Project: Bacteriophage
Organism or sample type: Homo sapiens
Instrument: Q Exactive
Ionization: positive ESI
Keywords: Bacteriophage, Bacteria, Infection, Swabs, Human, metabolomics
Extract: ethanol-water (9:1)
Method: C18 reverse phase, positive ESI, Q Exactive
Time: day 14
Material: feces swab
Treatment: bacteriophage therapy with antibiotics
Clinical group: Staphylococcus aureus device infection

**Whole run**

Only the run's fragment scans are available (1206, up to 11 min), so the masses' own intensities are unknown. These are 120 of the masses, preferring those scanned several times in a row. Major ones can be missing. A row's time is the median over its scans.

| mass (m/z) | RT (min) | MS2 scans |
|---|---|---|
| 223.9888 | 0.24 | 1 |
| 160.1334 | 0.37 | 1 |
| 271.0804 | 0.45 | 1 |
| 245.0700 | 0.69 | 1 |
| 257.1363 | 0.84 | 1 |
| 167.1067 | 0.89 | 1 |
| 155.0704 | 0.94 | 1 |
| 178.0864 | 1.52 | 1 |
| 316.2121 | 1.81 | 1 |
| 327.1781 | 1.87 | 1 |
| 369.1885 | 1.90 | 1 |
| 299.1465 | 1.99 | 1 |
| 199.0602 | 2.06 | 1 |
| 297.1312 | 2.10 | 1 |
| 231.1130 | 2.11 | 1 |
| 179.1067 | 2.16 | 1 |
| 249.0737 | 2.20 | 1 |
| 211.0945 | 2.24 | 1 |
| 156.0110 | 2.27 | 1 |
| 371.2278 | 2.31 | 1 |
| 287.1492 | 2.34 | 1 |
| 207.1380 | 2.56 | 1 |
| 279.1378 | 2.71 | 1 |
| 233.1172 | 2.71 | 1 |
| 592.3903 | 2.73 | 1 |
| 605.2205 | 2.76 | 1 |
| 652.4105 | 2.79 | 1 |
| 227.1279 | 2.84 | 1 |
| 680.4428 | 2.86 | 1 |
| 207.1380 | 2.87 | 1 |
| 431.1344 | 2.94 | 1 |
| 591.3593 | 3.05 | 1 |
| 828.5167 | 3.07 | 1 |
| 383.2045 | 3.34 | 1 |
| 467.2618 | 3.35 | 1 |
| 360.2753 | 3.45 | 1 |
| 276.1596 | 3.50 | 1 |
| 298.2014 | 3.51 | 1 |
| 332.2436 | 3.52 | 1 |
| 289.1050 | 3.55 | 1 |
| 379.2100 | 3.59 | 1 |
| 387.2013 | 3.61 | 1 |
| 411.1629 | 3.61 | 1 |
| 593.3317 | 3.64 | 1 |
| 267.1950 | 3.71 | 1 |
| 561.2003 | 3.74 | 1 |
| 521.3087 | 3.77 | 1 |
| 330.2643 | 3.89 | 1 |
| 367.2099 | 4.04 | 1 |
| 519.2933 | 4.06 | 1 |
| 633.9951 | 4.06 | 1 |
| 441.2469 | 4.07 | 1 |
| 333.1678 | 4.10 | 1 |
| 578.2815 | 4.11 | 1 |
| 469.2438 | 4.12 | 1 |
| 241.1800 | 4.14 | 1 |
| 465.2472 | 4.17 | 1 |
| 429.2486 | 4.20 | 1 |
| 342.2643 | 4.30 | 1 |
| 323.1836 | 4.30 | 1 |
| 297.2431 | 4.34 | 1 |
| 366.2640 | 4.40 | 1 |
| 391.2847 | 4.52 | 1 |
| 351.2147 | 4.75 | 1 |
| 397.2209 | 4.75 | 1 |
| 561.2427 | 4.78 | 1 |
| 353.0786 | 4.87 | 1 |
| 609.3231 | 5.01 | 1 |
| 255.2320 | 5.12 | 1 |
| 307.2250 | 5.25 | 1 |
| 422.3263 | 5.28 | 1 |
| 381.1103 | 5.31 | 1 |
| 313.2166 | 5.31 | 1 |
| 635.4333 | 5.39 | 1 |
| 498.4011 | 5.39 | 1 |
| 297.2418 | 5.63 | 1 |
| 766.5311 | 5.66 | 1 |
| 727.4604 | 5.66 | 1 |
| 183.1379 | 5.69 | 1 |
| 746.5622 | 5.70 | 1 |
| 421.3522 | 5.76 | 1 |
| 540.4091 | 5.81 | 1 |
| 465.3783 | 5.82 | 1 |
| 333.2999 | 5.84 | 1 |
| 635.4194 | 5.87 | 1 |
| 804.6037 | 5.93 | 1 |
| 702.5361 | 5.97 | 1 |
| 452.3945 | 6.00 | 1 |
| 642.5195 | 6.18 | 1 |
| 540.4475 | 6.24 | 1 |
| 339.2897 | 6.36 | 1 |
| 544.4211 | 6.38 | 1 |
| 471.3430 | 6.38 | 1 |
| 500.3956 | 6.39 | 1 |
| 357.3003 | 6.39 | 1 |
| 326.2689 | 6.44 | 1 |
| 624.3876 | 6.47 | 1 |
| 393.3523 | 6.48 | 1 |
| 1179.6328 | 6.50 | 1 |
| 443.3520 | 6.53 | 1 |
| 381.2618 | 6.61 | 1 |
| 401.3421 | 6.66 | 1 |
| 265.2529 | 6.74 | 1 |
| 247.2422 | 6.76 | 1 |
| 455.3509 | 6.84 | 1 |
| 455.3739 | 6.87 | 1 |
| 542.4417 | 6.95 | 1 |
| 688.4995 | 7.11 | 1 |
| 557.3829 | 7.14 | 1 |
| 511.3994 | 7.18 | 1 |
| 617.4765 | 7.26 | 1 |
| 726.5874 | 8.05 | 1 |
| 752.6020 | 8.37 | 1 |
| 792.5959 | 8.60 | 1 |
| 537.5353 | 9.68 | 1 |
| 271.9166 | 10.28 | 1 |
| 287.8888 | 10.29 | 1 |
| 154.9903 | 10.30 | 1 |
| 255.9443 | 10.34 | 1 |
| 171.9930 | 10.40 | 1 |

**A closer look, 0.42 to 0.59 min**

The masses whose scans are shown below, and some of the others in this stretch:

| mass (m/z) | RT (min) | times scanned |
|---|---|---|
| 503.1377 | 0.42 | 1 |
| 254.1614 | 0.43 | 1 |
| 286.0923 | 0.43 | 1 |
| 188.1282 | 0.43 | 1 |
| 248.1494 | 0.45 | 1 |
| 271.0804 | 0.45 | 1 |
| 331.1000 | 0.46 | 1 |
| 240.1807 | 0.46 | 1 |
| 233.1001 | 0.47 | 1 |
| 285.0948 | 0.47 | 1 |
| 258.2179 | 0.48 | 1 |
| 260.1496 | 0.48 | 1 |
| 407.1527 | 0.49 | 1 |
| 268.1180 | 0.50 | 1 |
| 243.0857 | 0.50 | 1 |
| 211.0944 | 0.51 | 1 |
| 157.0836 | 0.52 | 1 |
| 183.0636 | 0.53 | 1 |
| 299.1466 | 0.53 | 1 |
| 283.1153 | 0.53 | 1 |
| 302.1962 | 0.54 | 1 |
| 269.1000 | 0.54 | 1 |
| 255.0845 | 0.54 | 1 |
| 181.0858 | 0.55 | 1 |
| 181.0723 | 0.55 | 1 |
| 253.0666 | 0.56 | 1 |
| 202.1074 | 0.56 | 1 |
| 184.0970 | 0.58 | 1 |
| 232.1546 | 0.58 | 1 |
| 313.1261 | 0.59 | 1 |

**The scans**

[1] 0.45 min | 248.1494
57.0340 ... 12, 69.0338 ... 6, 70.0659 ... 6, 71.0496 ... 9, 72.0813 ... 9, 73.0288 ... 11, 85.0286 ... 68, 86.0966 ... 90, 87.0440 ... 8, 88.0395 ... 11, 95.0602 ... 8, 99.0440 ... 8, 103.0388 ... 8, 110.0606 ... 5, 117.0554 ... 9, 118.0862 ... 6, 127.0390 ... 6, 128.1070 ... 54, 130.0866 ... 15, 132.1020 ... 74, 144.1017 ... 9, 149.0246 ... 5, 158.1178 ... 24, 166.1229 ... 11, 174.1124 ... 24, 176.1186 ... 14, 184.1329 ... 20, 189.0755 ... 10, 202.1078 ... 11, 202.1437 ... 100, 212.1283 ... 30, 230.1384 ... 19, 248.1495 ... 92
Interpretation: Lipid: CAR 4:0;O (C11H21NO5, [M+H]+). Only the carbons, unsaturation and extra oxygens of the chain are known.
Assigned peaks: 57.0340 C3H5O+ | 69.0338 C4H5O+ | 70.0659 C4H8N+ | 71.0496 C4H7O+ | 72.0813 C4H10N+ | 73.0288 C3H5O2+ | 85.0286 C4H5O2+ | 86.0966 C5H12N+ | 87.0440 C4H7O2+ | 88.0395 C3H6NO2+ | 99.0440 C5H7O2+ | 103.0388 C4H7O3+ | 110.0606 C6H8NO+ | 117.0554 C5H9O3+ | 118.0862 C5H12NO2+ | 127.0390 C6H7O3+ | 128.1070 C7H14NO+ | 130.0866 C6H12NO2+ | 132.1020 C6H14NO2+ | 144.1017 C7H14NO2+ | 158.1178 C8H16NO2+ | 166.1229 C10H16NO+ | 174.1124 C8H16NO3+ | 184.1329 C10H18NO2+ | 189.0755 C8H13O5+ | 202.1078 C9H16NO4+ | 202.1437 C10H20NO3+ | 212.1283 C11H18NO3+ | 230.1384 C11H20NO4+ | 248.1495 precursor

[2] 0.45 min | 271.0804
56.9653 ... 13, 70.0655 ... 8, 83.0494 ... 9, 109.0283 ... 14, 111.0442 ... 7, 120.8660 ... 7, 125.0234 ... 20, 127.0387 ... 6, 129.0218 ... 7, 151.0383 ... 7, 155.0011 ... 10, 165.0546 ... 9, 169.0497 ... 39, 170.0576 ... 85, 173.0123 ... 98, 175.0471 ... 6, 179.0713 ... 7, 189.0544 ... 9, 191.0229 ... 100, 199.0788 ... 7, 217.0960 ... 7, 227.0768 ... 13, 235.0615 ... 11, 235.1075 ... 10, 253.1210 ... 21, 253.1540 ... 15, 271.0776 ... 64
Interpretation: Mass differences fit C6H10O4 to 125.0234, C6H10O5 to 109.0283. Fragments with one fitting formula: 169.0497 C8H9O4+, 127.0387 C6H7O3+, 125.0234 C6H5O3+, 111.0442 C6H7O2+, 109.0283 C6H5O2+, 83.0494 C5H7O+, 70.0655 C4H8N+.

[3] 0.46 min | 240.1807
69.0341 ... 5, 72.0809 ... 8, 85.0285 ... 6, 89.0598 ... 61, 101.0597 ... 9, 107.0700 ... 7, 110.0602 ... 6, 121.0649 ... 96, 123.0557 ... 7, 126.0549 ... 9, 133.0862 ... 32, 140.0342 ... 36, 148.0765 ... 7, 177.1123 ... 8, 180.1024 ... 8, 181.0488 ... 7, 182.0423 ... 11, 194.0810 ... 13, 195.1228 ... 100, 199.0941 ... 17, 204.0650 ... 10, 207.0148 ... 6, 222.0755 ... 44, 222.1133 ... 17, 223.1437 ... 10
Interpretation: Ion formula probably C10H26NO5+. Estimated probability 0.53.
Assigned peaks: 69.0341 C4H5O+ | 72.0809 C4H10N+ | 85.0285 C4H5O2+ | 89.0598 C4H9O2+ | 101.0597 C5H9O2+ | 107.0700 C4H11O3+ | 110.0602 C6H8NO+ | 121.0649 C8H9O+ | 177.1123 C8H17O4+ | 195.1228 C8H19O5+

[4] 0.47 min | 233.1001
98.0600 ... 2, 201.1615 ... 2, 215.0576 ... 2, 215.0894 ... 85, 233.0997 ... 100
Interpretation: Ranked ion formulas (unconfirmed): C14H17OS+ 0.32. Mass differences fit H2O to 215.0894.

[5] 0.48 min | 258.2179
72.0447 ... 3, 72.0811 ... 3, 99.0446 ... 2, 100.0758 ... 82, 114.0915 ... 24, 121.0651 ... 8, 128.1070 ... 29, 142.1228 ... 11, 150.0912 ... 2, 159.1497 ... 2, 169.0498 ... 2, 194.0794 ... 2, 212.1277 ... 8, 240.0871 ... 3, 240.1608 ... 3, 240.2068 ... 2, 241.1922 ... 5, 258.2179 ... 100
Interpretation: Likely formula C13H27N3O2 ([M+H]+, ion C13H28N3O2+). Estimated probability 0.84.
Chance of each structure for C13H27N3O2 [M+H]+: CCCC(=O)NCCCCNCCCNC(C)=O (in silico) 0.12 | CCCC(=O)NCCCNCCCCNC(C)=O (in silico) 0.07 | not listed 0.81
Assigned peaks: 100.0758 C5H10NO+ | 114.0915 C6H12NO+ | 121.0651 C8H9O+ | 128.1070 C7H14NO+ | 142.1228 C8H16NO+ | 241.1922 C13H25N2O2+ | 258.2179 precursor

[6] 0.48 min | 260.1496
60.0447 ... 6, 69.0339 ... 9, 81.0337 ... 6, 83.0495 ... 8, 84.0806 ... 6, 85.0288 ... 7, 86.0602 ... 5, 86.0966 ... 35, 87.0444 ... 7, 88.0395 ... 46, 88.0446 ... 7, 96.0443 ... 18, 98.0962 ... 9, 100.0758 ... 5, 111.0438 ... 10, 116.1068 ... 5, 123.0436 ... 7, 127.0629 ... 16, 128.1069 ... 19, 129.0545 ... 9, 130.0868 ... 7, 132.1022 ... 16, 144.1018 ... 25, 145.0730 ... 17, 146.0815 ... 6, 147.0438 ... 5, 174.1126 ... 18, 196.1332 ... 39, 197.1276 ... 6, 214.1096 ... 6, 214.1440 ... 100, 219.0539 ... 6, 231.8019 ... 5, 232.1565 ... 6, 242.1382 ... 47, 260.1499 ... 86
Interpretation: Likely formula C12H21NO5 ([M+H]+, ion C12H22NO5+). Estimated probability 0.82.
Assigned peaks: 60.0447 C2H6NO+ | 69.0339 C4H5O+ | 81.0337 C5H5O+ | 83.0495 C5H7O+ | 84.0806 C5H10N+ | 85.0288 C4H5O2+ | 86.0602 C4H8NO+ | 86.0966 C5H12N+ | 87.0444 C4H7O2+ | 88.0395 C3H6NO2+ | 96.0443 C5H6NO+ | 98.0962 C6H12N+ | 100.0758 C5H10NO+ | 111.0438 C6H7O2+ | 116.1068 C6H14NO+ | 123.0436 C7H7O2+ | 128.1069 C7H14NO+ | 129.0545 C6H9O3+ | 130.0868 C6H12NO2+ | 132.1022 C6H14NO2+ | 144.1018 C7H14NO2+ | 146.0815 C6H12NO3+ | 147.0438 C9H7O2+ | 174.1126 C8H16NO3+ | 196.1332 C11H18NO2+ | 214.1440 C11H20NO3+ | 242.1382 C12H20NO4+ | 260.1499 precursor

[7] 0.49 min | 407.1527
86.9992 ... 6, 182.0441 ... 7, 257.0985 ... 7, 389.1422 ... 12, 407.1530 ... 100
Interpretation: Likely formula C19H20F2N4O4 ([M+H]+, ion C19H21F2N4O4+). Estimated probability 0.70.
Assigned peaks: 86.9992 C2FN2O+ | 182.0441 C8H8NO4+ | 257.0985 C13H15F2O3+ | 389.1422 C19H19F2N4O3+ | 407.1530 precursor

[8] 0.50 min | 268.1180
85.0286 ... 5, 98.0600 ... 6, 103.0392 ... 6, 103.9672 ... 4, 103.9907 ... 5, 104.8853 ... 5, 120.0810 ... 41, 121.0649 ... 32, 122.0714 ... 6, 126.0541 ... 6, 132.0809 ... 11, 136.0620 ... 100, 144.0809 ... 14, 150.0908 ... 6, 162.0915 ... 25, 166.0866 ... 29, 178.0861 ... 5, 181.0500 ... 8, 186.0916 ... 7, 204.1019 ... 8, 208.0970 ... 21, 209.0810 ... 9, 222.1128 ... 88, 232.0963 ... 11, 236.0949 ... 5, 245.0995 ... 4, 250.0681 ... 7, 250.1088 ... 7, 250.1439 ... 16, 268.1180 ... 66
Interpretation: Ion formula probably C13H18NO5+. Estimated probability 0.75.
Assigned peaks: 85.0286 C4H5O2+ | 98.0600 C5H8NO+ | 103.0392 C4H7O3+ | 120.0810 C8H10N+ | 121.0649 C8H9O+ | 132.0809 C9H10N+ | 144.0809 C10H10N+ | 150.0908 C9H12NO+ | 162.0915 C10H12NO+ | 166.0866 C9H12NO2+ | 178.0861 C10H12NO2+ | 181.0500 C9H9O4+ | 186.0916 C12H12NO+ | 204.1019 C12H14NO2+ | 208.0970 C11H14NO3+ | 209.0810 C11H13O4+ | 222.1128 C12H16NO3+ | 232.0963 C13H14NO3+ | 268.1180 precursor

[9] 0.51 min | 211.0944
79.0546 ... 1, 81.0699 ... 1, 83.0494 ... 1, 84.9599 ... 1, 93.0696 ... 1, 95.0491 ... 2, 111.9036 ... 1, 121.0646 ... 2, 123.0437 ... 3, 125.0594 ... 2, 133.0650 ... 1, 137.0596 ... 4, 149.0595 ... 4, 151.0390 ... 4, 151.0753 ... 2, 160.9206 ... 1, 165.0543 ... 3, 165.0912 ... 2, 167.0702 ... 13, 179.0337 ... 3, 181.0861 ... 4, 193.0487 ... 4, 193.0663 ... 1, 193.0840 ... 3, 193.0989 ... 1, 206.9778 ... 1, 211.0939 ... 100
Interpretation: Ion formula probably C9H16NaO4+. A better scan would help confirm this.

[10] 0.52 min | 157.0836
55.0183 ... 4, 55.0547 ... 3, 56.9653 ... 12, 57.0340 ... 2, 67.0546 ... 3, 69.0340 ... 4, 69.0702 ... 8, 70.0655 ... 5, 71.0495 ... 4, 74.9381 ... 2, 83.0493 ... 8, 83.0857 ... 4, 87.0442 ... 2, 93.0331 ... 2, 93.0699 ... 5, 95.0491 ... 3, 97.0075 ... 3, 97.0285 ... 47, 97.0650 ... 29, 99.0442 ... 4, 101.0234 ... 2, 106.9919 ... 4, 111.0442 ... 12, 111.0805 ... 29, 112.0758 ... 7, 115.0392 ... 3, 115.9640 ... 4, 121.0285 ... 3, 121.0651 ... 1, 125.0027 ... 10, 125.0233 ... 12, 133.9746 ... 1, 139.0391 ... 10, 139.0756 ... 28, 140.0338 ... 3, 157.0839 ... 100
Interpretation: Fragments with one fitting formula: 112.0758 C6H10NO+, 111.0442 C6H7O2+, 99.0442 C5H7O2+, 97.0285 C5H5O2+, 83.0493 C5H7O+.

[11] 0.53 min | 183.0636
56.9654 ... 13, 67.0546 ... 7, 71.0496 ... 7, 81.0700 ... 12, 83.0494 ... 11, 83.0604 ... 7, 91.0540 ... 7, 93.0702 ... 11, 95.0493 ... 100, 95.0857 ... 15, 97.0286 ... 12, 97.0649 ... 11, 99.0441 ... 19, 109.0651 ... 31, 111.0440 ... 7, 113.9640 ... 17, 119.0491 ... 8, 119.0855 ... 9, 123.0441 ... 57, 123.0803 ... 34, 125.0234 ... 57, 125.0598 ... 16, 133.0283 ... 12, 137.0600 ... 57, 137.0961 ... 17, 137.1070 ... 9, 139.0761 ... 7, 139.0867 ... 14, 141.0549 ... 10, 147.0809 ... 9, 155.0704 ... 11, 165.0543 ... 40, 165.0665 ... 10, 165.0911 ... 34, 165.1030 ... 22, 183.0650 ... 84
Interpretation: Likely formula C9H10O4 ([M+H]+, ion C9H11O4+). Estimated probability 0.71.
Assigned peaks: 67.0546 C5H7+ | 71.0496 C4H7O+ | 81.0700 C6H9+ | 83.0494 C5H7O+ | 91.0540 C7H7+ | 93.0702 C7H9+ | 95.0493 C6H7O+ | 95.0857 C7H11+ | 97.0286 C5H5O2+ | 97.0649 C6H9O+ | 99.0441 C5H7O2+ | 109.0651 C7H9O+ | 111.0440 C6H7O2+ | 119.0491 C8H7O+ | 123.0441 C7H7O2+ | 125.0234 C6H5O3+ | 125.0598 C7H9O2+ | 133.0283 C8H5O2+ | 137.0600 C8H9O2+ | 139.0761 C8H11O2+ | 141.0549 C7H9O3+ | 155.0704 C8H11O3+ | 165.0543 C9H9O3+ | 183.0650 precursor

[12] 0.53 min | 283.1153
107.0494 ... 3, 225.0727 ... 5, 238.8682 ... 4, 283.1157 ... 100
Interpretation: Ion formula probably C12H20NaO6+. Estimated probability 0.88.
Chance of each structure for C12H20O6 [M+Na]+: diethyl 2,2-dimethyl-1,3-dioxane-5,5-dicarboxylate, CCOC(=O)C1(C(=O)OCC)COC(C)(C)OC1 0.11 | not listed 0.89
Assigned peaks: 107.0494 C7H7O+ | 225.0727 C9H14NaO5+ | 283.1157 precursor

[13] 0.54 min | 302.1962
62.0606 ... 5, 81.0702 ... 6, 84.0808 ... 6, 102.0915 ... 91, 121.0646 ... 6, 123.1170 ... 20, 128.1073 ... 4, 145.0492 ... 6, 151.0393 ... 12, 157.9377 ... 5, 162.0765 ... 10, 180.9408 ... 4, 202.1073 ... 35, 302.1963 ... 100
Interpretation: Tentatively CC1(C)CC(OC(=O)CCC(=O)O)CC(C)(C)N1CCO or a related isomer (C15H27NO5, [M+H]+). Estimated probability 0.50.
Assigned peaks: 62.0606 C2H8NO+ | 81.0702 C6H9+ | 84.0808 C5H10N+ | 102.0915 C5H12NO+ | 121.0646 C8H9O+ | 123.1170 C9H15+ | 128.1073 C7H14NO+ | 145.0492 C6H9O4+ | 151.0393 C8H7O3+ | 162.0765 C6H12NO4+ | 202.1073 C9H16NO4+ | 302.1963 precursor

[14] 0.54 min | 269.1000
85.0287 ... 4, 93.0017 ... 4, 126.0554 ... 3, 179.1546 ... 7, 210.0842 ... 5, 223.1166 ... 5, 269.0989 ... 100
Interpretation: Ion formula probably C11H18NaO6+. Another ion of the same compound would help confirm this.

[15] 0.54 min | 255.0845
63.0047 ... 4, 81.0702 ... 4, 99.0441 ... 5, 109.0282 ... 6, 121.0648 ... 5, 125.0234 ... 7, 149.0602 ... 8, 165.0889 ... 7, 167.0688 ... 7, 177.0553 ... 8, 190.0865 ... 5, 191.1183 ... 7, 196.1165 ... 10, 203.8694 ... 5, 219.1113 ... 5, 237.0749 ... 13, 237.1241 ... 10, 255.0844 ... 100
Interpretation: Ion formula probably C10H16NaO6+. Another ion of the same compound would help confirm this.

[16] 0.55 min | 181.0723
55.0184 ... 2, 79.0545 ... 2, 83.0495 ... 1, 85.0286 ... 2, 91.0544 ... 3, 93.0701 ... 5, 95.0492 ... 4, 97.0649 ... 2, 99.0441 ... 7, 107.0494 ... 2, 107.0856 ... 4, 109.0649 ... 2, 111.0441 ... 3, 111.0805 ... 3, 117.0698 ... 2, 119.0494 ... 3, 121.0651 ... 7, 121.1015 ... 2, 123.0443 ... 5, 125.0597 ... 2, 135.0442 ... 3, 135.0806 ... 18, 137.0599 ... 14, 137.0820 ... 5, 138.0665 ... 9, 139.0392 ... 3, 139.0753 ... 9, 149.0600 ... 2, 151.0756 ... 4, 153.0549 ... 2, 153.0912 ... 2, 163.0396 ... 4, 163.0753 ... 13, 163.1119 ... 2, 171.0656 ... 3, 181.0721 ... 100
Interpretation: Likely formula C7H8N4O2 ([M+H]+, ion C7H9N4O2+).

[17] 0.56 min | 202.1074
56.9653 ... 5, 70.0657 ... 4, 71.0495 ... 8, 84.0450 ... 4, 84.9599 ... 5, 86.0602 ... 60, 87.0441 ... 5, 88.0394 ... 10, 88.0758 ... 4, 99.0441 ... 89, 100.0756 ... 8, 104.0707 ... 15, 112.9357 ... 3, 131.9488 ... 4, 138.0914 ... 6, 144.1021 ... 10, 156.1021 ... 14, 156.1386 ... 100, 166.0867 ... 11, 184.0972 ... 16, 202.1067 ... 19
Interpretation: Ion formula C9H16NO4+; adduct and structure open. Estimated probability 1.00. Class: Carboxylic acids and derivatives.
Assigned peaks: 71.0495 C4H7O+ | 86.0602 C4H8NO+ | 87.0441 C4H7O2+ | 88.0394 C3H6NO2+ | 99.0441 C5H7O2+ | 100.0756 C5H10NO+ | 104.0707 C4H10NO2+ | 138.0914 C8H12NO+ | 144.1021 C7H14NO2+ | 156.1021 C8H14NO2+ | 166.0867 C9H12NO2+ | 184.0972 C9H14NO3+ | 202.1067 precursor

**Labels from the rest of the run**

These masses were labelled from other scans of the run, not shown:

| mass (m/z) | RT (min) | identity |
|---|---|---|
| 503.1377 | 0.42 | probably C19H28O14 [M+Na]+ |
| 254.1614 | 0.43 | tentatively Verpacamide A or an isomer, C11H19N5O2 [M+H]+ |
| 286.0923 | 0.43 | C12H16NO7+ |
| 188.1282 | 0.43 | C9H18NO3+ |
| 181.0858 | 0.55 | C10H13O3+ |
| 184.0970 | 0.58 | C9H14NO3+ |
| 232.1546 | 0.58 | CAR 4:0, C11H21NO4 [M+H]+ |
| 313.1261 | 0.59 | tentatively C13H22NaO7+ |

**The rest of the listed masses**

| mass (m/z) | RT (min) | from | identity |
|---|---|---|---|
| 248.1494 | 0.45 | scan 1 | CAR 4:0;O, C11H21NO5 [M+H]+ |
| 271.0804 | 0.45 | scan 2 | not assigned |
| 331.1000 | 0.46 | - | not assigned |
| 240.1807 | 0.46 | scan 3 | tentatively C10H26NO5+ |
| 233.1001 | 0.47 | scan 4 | not assigned |
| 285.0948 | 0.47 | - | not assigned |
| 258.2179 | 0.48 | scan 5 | probably C13H27N3O2 [M+H]+ |
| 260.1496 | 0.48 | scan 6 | probably C12H21NO5 [M+H]+ |
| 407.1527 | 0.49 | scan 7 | probably C19H20F2N4O4 [M+H]+ |
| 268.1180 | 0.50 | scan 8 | tentatively C13H18NO5+ |
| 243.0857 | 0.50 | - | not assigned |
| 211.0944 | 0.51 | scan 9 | tentatively C9H16NaO4+ |
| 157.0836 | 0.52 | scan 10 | not assigned |
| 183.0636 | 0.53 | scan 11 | probably C9H10O4 [M+H]+ |
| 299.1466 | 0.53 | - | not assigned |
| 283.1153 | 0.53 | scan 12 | tentatively C12H20NaO6+ |
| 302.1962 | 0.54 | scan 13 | tentatively CC1(C)CC(OC(=O)CCC(=O)O)CC(C)(C)N1CCO or an isomer, C15H27NO5 [M+H]+, usually a lab contaminant |
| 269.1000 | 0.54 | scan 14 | tentatively C11H18NaO6+ |
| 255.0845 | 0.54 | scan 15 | tentatively C10H16NaO6+ |
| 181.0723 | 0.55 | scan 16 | probably C7H8N4O2 [M+H]+ |
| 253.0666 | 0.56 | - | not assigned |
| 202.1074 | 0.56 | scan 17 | C9H16NO4+ |